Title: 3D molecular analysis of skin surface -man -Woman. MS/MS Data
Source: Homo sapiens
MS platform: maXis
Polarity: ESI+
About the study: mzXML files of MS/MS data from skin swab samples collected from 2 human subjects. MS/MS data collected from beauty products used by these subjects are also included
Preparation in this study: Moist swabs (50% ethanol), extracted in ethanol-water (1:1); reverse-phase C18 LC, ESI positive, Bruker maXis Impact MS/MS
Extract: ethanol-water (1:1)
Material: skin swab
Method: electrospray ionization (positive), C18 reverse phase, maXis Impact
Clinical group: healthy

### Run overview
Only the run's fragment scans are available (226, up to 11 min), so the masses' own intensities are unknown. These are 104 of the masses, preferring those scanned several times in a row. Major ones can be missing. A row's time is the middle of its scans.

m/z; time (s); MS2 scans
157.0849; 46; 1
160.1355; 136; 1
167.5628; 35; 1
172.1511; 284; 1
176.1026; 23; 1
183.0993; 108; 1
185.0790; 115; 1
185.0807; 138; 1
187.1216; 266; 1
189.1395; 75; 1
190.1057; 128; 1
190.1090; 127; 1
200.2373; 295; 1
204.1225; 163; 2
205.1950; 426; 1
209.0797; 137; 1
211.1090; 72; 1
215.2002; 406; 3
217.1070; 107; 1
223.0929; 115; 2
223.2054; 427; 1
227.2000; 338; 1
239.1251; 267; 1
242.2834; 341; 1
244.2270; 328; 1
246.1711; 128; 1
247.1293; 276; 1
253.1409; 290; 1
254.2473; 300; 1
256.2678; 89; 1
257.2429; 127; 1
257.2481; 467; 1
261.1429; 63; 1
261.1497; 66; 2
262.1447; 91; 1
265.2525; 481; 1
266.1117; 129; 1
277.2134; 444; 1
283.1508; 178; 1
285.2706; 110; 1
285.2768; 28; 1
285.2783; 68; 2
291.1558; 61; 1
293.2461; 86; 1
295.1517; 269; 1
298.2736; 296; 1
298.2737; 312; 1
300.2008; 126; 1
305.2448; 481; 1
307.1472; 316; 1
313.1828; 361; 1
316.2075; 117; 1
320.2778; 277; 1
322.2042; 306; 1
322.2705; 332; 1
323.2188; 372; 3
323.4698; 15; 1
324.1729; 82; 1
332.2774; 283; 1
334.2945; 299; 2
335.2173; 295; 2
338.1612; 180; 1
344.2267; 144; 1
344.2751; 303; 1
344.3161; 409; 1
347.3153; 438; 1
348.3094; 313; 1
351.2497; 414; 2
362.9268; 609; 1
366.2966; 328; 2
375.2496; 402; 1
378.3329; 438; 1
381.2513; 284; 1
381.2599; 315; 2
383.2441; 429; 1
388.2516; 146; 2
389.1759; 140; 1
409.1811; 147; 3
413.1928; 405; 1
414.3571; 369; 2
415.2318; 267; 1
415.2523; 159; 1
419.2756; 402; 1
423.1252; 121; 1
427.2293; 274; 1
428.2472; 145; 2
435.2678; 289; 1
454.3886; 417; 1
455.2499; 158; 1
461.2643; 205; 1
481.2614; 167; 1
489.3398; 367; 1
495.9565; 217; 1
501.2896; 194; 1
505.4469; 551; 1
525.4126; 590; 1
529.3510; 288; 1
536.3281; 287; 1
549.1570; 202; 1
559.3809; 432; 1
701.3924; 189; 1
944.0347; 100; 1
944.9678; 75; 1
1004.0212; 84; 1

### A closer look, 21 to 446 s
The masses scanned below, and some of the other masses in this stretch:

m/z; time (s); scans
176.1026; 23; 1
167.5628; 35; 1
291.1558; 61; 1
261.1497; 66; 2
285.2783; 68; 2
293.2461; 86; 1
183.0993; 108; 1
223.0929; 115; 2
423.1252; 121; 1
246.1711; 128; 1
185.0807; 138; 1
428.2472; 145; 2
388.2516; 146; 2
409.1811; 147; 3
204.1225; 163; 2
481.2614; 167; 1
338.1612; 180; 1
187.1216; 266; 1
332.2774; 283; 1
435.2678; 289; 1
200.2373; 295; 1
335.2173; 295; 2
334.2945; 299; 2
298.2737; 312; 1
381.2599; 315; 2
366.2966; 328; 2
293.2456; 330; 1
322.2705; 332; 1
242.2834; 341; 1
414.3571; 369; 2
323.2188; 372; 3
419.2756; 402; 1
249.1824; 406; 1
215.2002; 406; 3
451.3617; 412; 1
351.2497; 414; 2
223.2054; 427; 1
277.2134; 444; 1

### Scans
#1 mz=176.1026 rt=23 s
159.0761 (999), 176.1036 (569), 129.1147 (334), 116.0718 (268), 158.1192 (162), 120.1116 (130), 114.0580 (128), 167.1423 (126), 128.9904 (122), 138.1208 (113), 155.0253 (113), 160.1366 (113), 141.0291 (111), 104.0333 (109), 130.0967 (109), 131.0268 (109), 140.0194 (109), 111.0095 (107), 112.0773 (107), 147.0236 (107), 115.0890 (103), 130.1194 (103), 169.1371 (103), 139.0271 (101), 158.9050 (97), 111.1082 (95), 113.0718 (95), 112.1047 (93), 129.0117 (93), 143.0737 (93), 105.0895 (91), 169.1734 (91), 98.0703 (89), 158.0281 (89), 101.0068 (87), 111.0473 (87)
Composition C6H14N3O3+; not identified further.

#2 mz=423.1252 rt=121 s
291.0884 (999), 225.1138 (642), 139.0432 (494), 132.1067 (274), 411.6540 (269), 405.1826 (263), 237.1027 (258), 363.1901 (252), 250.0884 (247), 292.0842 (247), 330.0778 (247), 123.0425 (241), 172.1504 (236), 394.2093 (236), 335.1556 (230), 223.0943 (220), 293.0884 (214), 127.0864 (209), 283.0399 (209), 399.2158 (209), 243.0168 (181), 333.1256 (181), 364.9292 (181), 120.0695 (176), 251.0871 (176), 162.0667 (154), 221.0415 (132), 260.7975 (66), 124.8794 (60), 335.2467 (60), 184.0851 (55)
Ion formula probably C20H23O10+. A better scan would help confirm this. Much of the strong signal is not assigned to this ion.

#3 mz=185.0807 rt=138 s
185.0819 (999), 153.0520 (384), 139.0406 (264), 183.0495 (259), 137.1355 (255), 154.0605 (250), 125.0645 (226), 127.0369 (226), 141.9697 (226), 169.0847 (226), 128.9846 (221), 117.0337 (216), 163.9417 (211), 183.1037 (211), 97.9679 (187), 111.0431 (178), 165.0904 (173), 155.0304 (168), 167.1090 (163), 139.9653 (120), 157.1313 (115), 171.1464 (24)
Composition C9H13O4+; not identified further. Much of the strong signal is not assigned to this ion.

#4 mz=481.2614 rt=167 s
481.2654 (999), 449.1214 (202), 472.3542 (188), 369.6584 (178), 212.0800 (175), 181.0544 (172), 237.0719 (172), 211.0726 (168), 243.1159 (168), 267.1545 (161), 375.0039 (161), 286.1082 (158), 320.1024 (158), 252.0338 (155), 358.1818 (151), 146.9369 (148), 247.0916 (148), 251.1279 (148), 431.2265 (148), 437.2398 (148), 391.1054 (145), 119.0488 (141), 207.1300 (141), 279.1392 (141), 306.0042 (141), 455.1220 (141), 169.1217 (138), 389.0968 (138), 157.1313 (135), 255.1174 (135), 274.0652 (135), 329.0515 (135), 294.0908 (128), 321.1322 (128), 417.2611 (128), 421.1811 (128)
Ion formula probably C20H42NaO11+. This ion alone may not settle the call. Much of the strong signal is not assigned to this ion.

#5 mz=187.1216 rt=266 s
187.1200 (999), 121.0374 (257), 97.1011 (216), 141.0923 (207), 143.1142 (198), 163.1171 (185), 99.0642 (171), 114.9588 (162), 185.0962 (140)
Ion formula probably C10H16N2Na+. This ion alone may not settle the call.

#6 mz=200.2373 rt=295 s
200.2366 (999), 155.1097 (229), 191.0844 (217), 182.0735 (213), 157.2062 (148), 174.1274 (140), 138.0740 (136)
Ion formula probably C13H30N+.

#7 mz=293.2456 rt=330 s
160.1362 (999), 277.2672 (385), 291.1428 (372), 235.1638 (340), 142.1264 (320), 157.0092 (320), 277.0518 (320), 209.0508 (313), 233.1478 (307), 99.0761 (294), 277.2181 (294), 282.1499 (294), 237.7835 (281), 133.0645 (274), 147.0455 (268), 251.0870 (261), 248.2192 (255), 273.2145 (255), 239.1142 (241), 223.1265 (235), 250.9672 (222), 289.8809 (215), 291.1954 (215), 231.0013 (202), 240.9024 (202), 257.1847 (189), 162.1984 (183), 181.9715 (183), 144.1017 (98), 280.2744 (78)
Composition C14H33N2O4+; not identified further. A better scan would help confirm this. Much of the strong signal is not assigned to this ion.

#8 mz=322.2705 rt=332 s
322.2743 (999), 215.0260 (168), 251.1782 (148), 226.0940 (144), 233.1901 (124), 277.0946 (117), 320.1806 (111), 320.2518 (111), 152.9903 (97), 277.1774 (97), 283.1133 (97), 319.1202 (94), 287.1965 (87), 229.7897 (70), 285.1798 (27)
Composition C18H37NNaO2+; not identified further. This ion alone may not settle the call.

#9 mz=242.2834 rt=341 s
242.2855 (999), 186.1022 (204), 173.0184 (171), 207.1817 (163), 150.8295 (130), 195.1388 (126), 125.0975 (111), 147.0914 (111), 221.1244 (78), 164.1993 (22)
Ion formula probably C16H36N+. A better scan would help confirm this.

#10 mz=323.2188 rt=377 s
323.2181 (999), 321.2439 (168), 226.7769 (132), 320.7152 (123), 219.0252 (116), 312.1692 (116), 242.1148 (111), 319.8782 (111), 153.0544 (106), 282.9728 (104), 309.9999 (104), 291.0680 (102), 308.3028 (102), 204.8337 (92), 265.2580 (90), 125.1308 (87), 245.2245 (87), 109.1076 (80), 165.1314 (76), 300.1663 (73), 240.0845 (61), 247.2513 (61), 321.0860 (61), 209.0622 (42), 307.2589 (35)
Ion formula probably C17H32NaO4+. This ion alone may not settle the call. Much of the strong signal is not assigned to this ion.

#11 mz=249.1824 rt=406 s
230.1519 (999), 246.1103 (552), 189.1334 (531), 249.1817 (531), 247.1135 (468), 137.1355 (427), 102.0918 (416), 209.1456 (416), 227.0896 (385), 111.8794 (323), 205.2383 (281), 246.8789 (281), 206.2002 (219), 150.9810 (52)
Composition C14H26NaO2+; not identified further. This ion alone may not settle the call. Much of the strong signal is not assigned to this ion.

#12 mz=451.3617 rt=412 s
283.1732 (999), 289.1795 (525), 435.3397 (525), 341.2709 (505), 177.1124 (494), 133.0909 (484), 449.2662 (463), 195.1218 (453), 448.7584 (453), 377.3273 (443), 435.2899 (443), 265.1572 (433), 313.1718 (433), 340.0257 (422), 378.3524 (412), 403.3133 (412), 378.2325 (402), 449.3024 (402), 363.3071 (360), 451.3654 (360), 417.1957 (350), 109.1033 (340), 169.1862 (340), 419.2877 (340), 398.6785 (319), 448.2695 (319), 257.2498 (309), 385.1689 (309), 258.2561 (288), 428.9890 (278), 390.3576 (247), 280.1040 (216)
Ion formula probably C24H51O7+. A better scan would help confirm this. Much of the strong signal is not assigned to this ion.

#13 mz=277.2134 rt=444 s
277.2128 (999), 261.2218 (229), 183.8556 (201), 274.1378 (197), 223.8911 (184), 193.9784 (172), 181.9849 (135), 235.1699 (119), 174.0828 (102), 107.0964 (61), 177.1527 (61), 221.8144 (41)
Ion formula probably C16H30NaO2+. This ion alone may not settle the call. Much of the strong signal is not assigned to this ion.

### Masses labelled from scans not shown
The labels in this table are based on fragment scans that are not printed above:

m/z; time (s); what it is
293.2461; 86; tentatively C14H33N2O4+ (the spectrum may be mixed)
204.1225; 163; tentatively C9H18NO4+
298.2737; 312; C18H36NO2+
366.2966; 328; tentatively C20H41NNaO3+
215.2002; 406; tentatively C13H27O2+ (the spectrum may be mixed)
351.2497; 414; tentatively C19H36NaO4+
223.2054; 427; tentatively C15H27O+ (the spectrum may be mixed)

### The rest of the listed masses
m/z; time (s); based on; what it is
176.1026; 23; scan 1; probably C6H14N3O3+
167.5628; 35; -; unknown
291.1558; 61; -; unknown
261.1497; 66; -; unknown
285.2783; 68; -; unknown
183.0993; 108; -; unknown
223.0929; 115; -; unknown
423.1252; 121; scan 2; tentatively C20H23O10+ (the spectrum may be mixed)
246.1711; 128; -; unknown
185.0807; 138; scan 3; probably C9H13O4+ (the spectrum may be mixed)
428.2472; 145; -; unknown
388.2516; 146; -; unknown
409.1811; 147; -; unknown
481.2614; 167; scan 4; tentatively C20H42NaO11+ (the spectrum may be mixed)
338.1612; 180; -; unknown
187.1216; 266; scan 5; tentatively C10H16N2Na+
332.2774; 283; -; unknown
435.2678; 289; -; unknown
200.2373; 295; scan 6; tentatively C13H30N+
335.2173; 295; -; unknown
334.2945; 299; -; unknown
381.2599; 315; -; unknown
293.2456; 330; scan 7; probably C14H33N2O4+ (the spectrum may be mixed)
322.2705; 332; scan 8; probably C18H37NNaO2+
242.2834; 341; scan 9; tentatively C16H36N+
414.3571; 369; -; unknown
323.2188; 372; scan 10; tentatively C17H32NaO4+ (the spectrum may be mixed)
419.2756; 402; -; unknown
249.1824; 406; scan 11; probably C14H26NaO2+ (the spectrum may be mixed)
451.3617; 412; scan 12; tentatively C24H51O7+ (the spectrum may be mixed)
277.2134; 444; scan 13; tentatively C16H30NaO2+ (the spectrum may be mixed)